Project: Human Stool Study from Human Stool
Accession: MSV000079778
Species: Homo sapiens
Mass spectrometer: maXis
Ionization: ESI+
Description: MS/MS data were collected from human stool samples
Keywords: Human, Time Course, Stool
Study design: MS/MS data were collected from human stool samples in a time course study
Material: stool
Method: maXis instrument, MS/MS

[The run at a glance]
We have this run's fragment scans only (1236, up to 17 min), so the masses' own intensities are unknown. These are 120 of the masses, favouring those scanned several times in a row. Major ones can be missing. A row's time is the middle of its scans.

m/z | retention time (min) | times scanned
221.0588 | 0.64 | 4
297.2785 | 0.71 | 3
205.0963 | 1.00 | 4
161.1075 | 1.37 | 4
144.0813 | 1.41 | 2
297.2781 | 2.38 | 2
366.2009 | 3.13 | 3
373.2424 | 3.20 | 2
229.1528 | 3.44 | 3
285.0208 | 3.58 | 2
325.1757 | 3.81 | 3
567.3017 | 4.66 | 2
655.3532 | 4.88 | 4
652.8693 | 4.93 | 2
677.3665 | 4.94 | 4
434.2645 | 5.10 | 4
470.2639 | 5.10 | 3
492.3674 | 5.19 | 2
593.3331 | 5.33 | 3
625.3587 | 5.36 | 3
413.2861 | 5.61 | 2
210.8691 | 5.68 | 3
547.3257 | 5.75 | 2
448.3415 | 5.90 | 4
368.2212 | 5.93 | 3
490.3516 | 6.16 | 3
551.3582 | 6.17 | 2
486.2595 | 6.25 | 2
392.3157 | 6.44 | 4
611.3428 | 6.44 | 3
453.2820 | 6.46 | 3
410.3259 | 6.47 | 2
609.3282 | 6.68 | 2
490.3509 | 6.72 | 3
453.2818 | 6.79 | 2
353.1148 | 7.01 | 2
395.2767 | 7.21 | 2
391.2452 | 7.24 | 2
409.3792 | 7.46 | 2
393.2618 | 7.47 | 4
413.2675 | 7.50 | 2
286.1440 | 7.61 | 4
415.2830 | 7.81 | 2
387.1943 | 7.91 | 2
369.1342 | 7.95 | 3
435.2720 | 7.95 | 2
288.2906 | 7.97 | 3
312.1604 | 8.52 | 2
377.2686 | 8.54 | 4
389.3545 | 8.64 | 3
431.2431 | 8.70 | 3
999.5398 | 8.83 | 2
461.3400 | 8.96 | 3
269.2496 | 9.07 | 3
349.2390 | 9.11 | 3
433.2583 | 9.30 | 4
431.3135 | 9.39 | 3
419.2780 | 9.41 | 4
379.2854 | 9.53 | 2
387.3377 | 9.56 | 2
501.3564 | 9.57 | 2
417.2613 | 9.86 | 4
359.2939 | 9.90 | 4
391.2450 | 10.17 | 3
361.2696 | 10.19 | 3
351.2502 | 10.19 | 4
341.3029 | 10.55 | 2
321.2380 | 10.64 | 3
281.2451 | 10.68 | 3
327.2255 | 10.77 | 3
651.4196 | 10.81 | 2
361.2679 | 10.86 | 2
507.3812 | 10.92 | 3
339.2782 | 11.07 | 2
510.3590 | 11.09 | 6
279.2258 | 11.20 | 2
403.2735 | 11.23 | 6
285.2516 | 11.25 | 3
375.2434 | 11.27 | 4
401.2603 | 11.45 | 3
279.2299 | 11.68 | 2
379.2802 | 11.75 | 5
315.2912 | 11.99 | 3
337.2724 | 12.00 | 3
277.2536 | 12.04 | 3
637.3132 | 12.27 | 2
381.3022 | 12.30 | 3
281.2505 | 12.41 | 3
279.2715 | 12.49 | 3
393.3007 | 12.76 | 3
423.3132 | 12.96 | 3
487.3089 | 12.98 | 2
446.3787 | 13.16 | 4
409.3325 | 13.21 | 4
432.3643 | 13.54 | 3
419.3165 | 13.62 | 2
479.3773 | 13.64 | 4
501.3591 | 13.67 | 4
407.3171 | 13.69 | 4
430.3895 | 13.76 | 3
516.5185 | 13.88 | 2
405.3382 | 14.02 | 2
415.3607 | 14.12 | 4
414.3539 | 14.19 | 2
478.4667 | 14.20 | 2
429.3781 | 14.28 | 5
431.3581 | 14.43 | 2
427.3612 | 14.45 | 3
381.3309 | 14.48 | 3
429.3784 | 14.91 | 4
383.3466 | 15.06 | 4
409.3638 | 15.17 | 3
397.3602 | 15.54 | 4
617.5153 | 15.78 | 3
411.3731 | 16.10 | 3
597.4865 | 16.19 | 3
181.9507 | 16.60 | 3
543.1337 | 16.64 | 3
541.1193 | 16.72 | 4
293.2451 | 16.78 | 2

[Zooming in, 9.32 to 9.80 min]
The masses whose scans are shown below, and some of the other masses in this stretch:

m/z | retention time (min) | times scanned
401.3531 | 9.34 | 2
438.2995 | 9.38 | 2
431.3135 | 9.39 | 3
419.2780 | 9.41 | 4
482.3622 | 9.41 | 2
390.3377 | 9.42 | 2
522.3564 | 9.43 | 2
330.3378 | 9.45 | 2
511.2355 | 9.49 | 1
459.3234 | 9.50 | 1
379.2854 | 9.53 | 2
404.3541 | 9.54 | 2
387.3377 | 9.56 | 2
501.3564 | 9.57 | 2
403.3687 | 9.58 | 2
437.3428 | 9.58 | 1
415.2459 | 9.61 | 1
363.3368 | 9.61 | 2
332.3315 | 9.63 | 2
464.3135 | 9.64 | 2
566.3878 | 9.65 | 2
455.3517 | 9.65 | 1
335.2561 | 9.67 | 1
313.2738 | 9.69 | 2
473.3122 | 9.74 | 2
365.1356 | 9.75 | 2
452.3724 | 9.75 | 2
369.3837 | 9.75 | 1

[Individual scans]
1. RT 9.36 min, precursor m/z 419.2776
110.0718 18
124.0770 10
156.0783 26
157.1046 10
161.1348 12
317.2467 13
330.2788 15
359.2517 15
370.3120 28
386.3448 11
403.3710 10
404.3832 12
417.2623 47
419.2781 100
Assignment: Tentative composition C23H40NaO5+. This scan alone may not settle the call.

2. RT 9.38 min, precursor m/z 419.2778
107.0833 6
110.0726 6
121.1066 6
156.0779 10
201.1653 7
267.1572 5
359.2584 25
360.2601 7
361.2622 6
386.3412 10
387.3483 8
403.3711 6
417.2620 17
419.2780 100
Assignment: Mass differences fit C2H4O2 to 359.2584. Formula: undetermined. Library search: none.

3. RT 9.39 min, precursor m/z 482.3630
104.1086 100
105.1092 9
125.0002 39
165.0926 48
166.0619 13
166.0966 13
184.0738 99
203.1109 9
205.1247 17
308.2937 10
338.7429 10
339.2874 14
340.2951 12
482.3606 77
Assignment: Likely the lipid LPC O-16:0 (C24H52NO6P, [M+H]+). Estimated probability 0.71.
Peaks:
482.3606 = C24H53NO6P+ (precursor)
339.2874 = C21H39O3+
205.1247 = C13H17O2+
184.0738 = C5H15NO4P+
166.0619 = C5H13NO3P+
165.0926 = C10H13O2+
125.0002 = C2H6O4P+
104.1086 = C5H14NO+

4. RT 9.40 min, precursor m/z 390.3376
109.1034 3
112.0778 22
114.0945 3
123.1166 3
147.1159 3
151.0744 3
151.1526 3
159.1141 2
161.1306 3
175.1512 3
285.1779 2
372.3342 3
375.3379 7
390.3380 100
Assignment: By mass alone: 112.0778 C6H10NO+, 109.1034 C8H13+. Formula: undetermined. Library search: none.

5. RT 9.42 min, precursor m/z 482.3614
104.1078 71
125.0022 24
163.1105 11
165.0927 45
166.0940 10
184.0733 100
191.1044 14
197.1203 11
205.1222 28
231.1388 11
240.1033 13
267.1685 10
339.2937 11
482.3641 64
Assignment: Likely the lipid LPC O-16:0 (C24H52NO6P, [M+H]+). This scan alone may not settle the call. Estimated probability 0.71.
Peaks:
482.3641 = C24H53NO6P+ (precursor)
339.2937 = C21H39O3+
231.1388 = C15H19O2+
205.1222 = C13H17O2+
184.0733 = C5H15NO4P+
165.0927 = C10H13O2+
163.1105 = C11H15O+
104.1078 = C5H14NO+

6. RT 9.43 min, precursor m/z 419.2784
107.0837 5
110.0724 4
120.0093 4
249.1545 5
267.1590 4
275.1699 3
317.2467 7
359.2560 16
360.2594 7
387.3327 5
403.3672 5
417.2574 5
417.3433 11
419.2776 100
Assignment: Tentative composition C23H40NaO5+. This scan alone may not settle the call.

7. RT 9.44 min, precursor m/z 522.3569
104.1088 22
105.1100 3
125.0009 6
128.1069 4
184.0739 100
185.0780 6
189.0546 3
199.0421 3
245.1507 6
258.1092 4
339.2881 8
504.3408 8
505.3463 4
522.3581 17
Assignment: Lipid: LPC 18:1 (C26H52NO7P, [M+H]+).
Peaks:
522.3581 = C26H53NO7P+ (precursor)
504.3408 = C26H51NO6P+ loss of H2O
339.2881 = C21H39O3+
184.0739 = C5H15NO4P+
128.1069 = C7H14NO+
125.0009 = C2H6O4P+
104.1088 = C5H14NO+

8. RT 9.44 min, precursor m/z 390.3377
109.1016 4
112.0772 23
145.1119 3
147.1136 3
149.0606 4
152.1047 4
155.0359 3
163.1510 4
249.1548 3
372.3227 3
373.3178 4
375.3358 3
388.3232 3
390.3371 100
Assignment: Candidate ion formulas, none certain: C25H44NO2+, score 0.28. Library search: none.

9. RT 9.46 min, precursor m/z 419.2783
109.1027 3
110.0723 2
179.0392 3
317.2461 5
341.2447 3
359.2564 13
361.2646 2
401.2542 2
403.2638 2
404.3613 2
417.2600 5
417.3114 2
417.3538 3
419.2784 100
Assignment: Tentative composition C23H40NaO5+. This scan alone may not settle the call.

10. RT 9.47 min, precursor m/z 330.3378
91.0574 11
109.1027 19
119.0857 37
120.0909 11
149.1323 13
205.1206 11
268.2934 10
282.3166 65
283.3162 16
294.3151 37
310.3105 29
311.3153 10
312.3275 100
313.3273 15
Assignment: Ion formula C20H44NO2+; adduct and structure open. Estimated probability 0.98.
Peaks:
312.3275 = C20H42NO+ loss of H2O
294.3151 = C20H40N+ loss of 2 H2O
282.3166 = C19H40N+ loss of CH4O2
149.1323 = C11H17+
109.1027 = C8H13+

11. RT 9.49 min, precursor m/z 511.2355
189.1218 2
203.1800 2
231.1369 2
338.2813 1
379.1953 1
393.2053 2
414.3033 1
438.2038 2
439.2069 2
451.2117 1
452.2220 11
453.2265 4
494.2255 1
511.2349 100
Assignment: Mass differences fit C2H4O2 to 451.2117, C5H8O4 to 379.1953. Formula: undetermined. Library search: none.

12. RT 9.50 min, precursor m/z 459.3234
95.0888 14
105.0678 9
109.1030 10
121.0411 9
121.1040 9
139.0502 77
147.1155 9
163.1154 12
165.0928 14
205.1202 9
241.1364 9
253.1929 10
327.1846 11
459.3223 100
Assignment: Tentative composition C27H43N2O4+. Estimated probability 0.56.
Peaks:
459.3223 = C27H43N2O4+ (precursor)
253.1929 = C14H25N2O2+
241.1364 = C15H17N2O+
205.1202 = C8H17N2O4+
165.0928 = C10H13O2+
147.1155 = C11H15+
139.0502 = C6H7N2O2+
121.0411 = C6H5N2O+
109.1030 = C8H13+
105.0678 = C3H9N2O2+
Ranked candidates for C27H42N2O4 [M+H]+:
COCC12CCC(C)(O)CC1CCC1C3CCC(C(=O)Cn4cc(OC)cn4)C3(C)CCC12 (0.22)
COCC1(O)CCC2(C)C(CCC3C2CCC2(C)C(C(=O)Cn4cc(OC)cn4)CCC32)C1 (0.10)
other (0.68)

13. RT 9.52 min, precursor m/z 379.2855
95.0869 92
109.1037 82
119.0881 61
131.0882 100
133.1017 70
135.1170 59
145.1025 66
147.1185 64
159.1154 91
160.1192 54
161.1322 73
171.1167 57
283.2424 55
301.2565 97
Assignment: Tentative composition C23H39O4+. Estimated probability 0.74.
Peaks:
301.2565 = C21H33O+ loss of C2H6O3
283.2424 = C21H31+
171.1167 = C13H15+
161.1322 = C12H17+
147.1185 = C11H15+
145.1025 = C11H13+
135.1170 = C10H15+
133.1017 = C10H13+
95.0869 = C7H11+

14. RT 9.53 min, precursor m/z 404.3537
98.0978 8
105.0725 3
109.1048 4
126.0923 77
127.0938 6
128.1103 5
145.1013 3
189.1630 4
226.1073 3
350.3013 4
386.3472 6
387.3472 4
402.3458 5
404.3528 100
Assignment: Candidate ion formulas, none certain: C26H46NO2+, score 0.69. Top candidate: [M+H]+ of C26H45NO2. Assuming C26H46NO2+: assigned ions: 386.3472 C26H44NO+, 189.1630 C14H21+, 145.1013 C11H13+, 126.0923 C7H12NO+, 98.0978 C6H12N+. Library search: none.

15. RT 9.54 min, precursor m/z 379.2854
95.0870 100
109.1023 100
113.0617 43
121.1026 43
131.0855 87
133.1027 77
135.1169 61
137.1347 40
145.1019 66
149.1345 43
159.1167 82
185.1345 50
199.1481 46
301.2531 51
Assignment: C23H39O4+; most likely C23H38O4 as [M+H]+. No structure assigned. Estimated probability 0.82.
Peaks:
301.2531 = C21H33O+ loss of C2H6O3
199.1481 = C15H19+
185.1345 = C14H17+
159.1167 = C12H15+
149.1345 = C11H17+
145.1019 = C11H13+
137.1347 = C10H17+
135.1169 = C10H15+
133.1027 = C10H13+
131.0855 = C10H11+
121.1026 = C9H13+
113.0617 = C6H9O2+
109.1023 = C8H13+
95.0870 = C7H11+

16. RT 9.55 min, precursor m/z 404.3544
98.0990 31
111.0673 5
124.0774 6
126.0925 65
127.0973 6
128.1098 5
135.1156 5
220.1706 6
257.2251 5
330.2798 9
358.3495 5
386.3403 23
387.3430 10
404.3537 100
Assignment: Tentative composition C26H46NO2+. Estimated probability 0.53.
Peaks:
404.3537 = C26H46NO2+ (precursor)
386.3403 = C26H44NO+ loss of H2O
358.3495 = C25H44N+ loss of CH2O2
330.2798 = C22H36NO+ loss of C4H10O
257.2251 = C19H29+
220.1706 = C14H22NO+
135.1156 = C10H15+
126.0925 = C7H12NO+
124.0774 = C7H10NO+

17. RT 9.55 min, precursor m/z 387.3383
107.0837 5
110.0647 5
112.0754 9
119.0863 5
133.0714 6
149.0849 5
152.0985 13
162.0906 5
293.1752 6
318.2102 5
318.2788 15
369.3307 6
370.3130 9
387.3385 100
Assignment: Mass differences fit NH3 to 370.3130, H2O to 369.3307. Formula: undetermined. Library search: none.

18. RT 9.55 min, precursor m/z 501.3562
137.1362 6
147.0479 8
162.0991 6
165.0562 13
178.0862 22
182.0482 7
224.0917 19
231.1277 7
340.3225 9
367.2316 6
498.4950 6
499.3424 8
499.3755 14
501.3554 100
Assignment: Formula: undetermined. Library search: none.

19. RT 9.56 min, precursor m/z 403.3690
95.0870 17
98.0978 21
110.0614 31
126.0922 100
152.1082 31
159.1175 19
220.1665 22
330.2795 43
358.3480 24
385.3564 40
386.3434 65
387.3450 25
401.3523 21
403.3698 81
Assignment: Tentative composition C26H47N2O+. Estimated probability 0.84.
Peaks:
403.3698 = C26H47N2O+ (precursor)
386.3434 = C26H44NO+ loss of NH3
385.3564 = C26H45N2+ loss of H2O
358.3480 = C25H44N+ loss of CH3NO
330.2795 = C22H36NO+ loss of C4H11N
159.1175 = C12H15+
152.1082 = C9H14NO+
126.0922 = C7H12NO+
110.0614 = C6H8NO+
98.0978 = C6H12N+
95.0870 = C7H11+
Ranked candidates for C26H46N2O [M+H]+:
Cyclovirobuxine D, CNC(C)C1C(O)CC2(C)C3CCC4C(C)(C)C(NC)CCC45CC35CCC12C (0.34)
other (0.66)

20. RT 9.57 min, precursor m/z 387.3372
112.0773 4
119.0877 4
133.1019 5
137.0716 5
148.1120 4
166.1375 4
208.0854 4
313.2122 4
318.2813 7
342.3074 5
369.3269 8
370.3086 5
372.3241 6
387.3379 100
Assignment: Best formula C25H42N2O as [M+H]+; not identified further.
Peaks:
387.3379 = C25H43N2O+ (precursor)
370.3086 = C25H40NO+ loss of NH3
369.3269 = C25H41N2+ loss of H2O
318.2813 = C21H36NO+ loss of C4H7N
148.1120 = C10H14N+
137.0716 = C7H9N2O+
133.1019 = C10H13+
119.0877 = C9H11+
112.0773 = C6H10NO+

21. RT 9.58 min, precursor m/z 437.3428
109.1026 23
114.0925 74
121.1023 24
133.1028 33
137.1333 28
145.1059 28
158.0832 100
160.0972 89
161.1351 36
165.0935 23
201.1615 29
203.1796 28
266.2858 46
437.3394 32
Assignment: Ion formula C30H45O2+; adduct and structure open. This scan alone may not settle the call. Much of the strong signal is not assigned to this ion.

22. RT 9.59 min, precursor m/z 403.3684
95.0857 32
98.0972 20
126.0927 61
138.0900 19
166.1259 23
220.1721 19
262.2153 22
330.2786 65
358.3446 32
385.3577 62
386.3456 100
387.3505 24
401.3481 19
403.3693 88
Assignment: Tentative composition C26H47N2O+. Estimated probability 0.66.
Peaks:
403.3693 = C26H47N2O+ (precursor)
386.3456 = C26H44NO+ loss of NH3
385.3577 = C26H45N2+ loss of H2O
358.3446 = C25H44N+ loss of CH3NO
330.2786 = C22H36NO+ loss of C4H11N
262.2153 = C17H28NO+
220.1721 = C14H22NO+
138.0900 = C8H12NO+
126.0927 = C7H12NO+
98.0972 = C6H12N+
95.0857 = C7H11+
Ranked candidates for C26H46N2O [M+H]+:
Cyclovirobuxine D, CNC(C)C1C(O)CC2(C)C3CCC4C(C)(C)C(NC)CCC45CC35CCC12C (0.34)
other (0.66)

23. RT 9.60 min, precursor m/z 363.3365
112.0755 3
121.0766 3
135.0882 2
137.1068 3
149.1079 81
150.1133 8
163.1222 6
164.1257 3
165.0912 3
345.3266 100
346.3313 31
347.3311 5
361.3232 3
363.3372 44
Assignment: C23H43N2O+; most likely C23H42N2O as [M+H]+. No structure assigned. This scan alone may not settle the call. Estimated probability 0.89.
Peaks:
363.3372 = C23H43N2O+ (precursor)
345.3266 = C23H41N2+ loss of H2O
163.1222 = C10H15N2+
149.1079 = C9H13N2+

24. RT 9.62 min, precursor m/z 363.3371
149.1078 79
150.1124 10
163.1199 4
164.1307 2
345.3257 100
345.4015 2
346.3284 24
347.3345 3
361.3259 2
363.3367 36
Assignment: C23H43N2O+; most likely C23H42N2O as [M+H]+. No structure assigned. Estimated probability 0.93.
Peaks:
363.3367 = C23H43N2O+ (precursor)
345.3257 = C23H41N2+ loss of H2O
149.1078 = C9H13N2+

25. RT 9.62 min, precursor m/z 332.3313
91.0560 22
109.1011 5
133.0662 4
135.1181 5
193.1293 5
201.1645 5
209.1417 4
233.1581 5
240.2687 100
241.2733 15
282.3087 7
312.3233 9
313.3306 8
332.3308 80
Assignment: Tentatively Benzyl-dimethyl-tetradecylammonium, CCCCCCCCCCCCCC[N+](C)(C)Cc1ccccc1 or a related isomer (C23H42N, [M]+). Estimated probability 0.56.
Peaks:
332.3308 = C23H42N+ (precursor)
240.2687 = C16H34N+ loss of C7H8
135.1181 = C10H15+
109.1011 = C8H13+
91.0560 = C7H7+

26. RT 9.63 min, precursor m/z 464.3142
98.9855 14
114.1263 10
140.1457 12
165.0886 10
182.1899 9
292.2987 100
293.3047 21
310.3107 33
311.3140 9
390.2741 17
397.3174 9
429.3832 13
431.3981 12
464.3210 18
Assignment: Ion formula C23H47NO6P+; adduct and structure open. Estimated probability 0.96.
Peaks:
390.2741 = C20H41NO4P+ loss of C3H6O2
310.3107 = C20H40NO+
292.2987 = C20H38N+
182.1899 = C12H24N+
140.1457 = C9H18N+
114.1263 = C7H16N+
98.9855 = H4O4P+

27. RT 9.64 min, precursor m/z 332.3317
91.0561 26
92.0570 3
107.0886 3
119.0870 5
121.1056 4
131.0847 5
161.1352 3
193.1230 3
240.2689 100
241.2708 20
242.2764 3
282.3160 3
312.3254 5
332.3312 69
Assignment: Tentatively Benzyl-dimethyl-tetradecylammonium, CCCCCCCCCCCCCC[N+](C)(C)Cc1ccccc1 or a related isomer (C23H42N, [M]+). This scan alone may not settle the call. Estimated probability 0.52.
Peaks:
332.3312 = C23H42N+ (precursor)
240.2689 = C16H34N+ loss of C7H8
131.0847 = C10H11+
119.0870 = C9H11+
91.0561 = C7H7+

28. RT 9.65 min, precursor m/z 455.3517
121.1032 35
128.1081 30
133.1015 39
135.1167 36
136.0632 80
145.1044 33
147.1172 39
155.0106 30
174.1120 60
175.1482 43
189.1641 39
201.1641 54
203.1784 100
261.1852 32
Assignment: Ion formula C30H47O3+; adduct and structure open. Estimated probability 0.96.
Peaks:
261.1852 = C17H25O2+
203.1784 = C15H23+
201.1641 = C15H21+
189.1641 = C14H21+
175.1482 = C13H19+
147.1172 = C11H15+
135.1167 = C10H15+
133.1015 = C10H13+
121.1032 = C9H13+
Ranked candidates:
3-Hydroxy-11-ursen-28,13-olide, CC1CCC23CCC4(C)C5(C)CCC6C(C)(C)C(O)CCC6(C)C5C=CC4(OC2=O)C3C1C as [M+H]+ (0.14)
3alpha-hydroxyolean-11-en-28,13beta-olide, CC1(C)CCC23CCC4(C)C5(C)CCC6C(C)(C)C(O)CCC6(C)C5C=CC4(OC2=O)C3C1 as [M+H]+ (0.03)
Corosolic acid, CC1CCC2(C(=O)O)CCC3(C)C(=CCC4C5(C)CC(O)C(O)C(C)(C)C5CCC43C)C2C1C as [M+H-H2O]+ (0.03)
other (0.80)

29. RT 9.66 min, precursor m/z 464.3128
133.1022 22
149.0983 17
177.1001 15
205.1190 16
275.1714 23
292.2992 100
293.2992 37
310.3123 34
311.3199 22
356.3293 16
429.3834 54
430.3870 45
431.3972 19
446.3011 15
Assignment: Ion formula C23H47NO6P+; adduct and structure open. This scan alone may not settle the call.

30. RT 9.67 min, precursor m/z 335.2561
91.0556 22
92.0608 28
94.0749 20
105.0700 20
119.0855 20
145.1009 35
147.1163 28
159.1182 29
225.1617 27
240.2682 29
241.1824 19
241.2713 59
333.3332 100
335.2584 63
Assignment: Ion formula C19H36NaO3+; adduct and structure open. Another ion of the same compound would help confirm this.

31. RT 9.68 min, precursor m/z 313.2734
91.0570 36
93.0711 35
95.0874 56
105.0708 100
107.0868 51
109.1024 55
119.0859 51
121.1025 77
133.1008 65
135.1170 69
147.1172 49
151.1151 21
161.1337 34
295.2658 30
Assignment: C19H37O3+; most likely C19H36O3 as [M+H]+. No structure assigned. Estimated probability 0.82.
Peaks:
295.2658 = C19H35O2+ loss of H2O
161.1337 = C12H17+
147.1172 = C11H15+
135.1170 = C10H15+
133.1008 = C10H13+
121.1025 = C9H13+
119.0859 = C9H11+
109.1024 = C8H13+
107.0868 = C8H11+
105.0708 = C8H9+
95.0874 = C7H11+
93.0711 = C7H9+

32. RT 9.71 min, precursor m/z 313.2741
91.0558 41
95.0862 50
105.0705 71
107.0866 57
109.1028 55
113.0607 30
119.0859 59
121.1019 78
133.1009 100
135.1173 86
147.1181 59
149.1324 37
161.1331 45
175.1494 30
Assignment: C19H37O3+; most likely C19H36O3 as [M+H]+. No structure assigned. Estimated probability 0.82.
Peaks:
161.1331 = C12H17+
149.1324 = C11H17+
147.1181 = C11H15+
135.1173 = C10H15+
133.1009 = C10H13+
121.1019 = C9H13+
119.0859 = C9H11+
113.0607 = C6H9O2+
109.1028 = C8H13+
107.0866 = C8H11+
105.0705 = C8H9+
95.0862 = C7H11+
91.0558 = C7H7+

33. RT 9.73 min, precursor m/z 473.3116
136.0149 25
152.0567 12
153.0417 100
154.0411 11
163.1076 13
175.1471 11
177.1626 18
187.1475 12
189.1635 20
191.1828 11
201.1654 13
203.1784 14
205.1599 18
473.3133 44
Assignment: Formula: undetermined. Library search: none.

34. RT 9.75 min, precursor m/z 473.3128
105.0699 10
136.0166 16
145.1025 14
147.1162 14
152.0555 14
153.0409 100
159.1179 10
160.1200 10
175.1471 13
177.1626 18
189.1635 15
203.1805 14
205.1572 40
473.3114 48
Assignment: Formula: undetermined. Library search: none.

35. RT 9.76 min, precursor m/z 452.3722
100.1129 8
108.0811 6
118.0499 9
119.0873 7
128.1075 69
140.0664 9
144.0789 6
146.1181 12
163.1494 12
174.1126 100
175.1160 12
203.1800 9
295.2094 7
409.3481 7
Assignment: By mass alone: 163.1494 C12H19+, 118.0499 C4H8NO3+, 100.1129 C6H14N+. Candidate ion formulas, none certain: C27H50NO4+, score 0.33. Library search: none.

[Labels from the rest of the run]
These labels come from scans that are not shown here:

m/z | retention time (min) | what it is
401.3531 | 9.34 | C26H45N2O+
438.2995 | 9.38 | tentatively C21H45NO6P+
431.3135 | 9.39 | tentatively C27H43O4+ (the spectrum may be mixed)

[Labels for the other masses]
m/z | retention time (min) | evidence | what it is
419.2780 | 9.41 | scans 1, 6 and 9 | tentatively C23H40NaO5+
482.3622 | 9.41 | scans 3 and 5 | likely LPC O-16:0, C24H52NO6P [M+H]+
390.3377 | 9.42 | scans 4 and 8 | unknown
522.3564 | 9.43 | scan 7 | LPC 18:1, C26H52NO7P [M+H]+
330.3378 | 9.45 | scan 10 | C20H44NO2+
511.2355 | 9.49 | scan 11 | unknown
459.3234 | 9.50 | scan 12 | tentatively C27H43N2O4+
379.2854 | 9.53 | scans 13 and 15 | probably C23H38O4 [M+H]+
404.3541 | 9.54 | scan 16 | tentatively C26H46NO2+
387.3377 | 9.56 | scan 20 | probably C25H42N2O [M+H]+
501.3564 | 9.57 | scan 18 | unknown
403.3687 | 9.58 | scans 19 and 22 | tentatively C26H47N2O+
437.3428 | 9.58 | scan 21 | probably C30H45O2+ (the spectrum may be mixed)
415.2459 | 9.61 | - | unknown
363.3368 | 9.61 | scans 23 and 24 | probably C23H42N2O [M+H]+
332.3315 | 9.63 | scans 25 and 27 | tentatively Benzyl-dimethyl-tetradecylammonium or an isomer, C23H42N [M]+, usually a lab contaminant
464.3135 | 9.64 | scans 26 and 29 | C23H47NO6P+
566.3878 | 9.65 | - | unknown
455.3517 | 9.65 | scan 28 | C30H47O3+
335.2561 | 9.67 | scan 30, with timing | probably [M+Na]+ of the molecule that gives 313.2738 (C19H36O3)
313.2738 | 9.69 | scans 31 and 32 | probably C19H36O3 [M+H]+
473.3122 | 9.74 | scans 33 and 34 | unknown
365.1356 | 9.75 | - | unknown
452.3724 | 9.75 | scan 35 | unknown
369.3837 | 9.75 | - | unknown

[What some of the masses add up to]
- At 9.69 min, 2 masses probably come from one molecule, C19H36O3: 313.2738 [M+H]+ and 335.2561 [M+Na]+.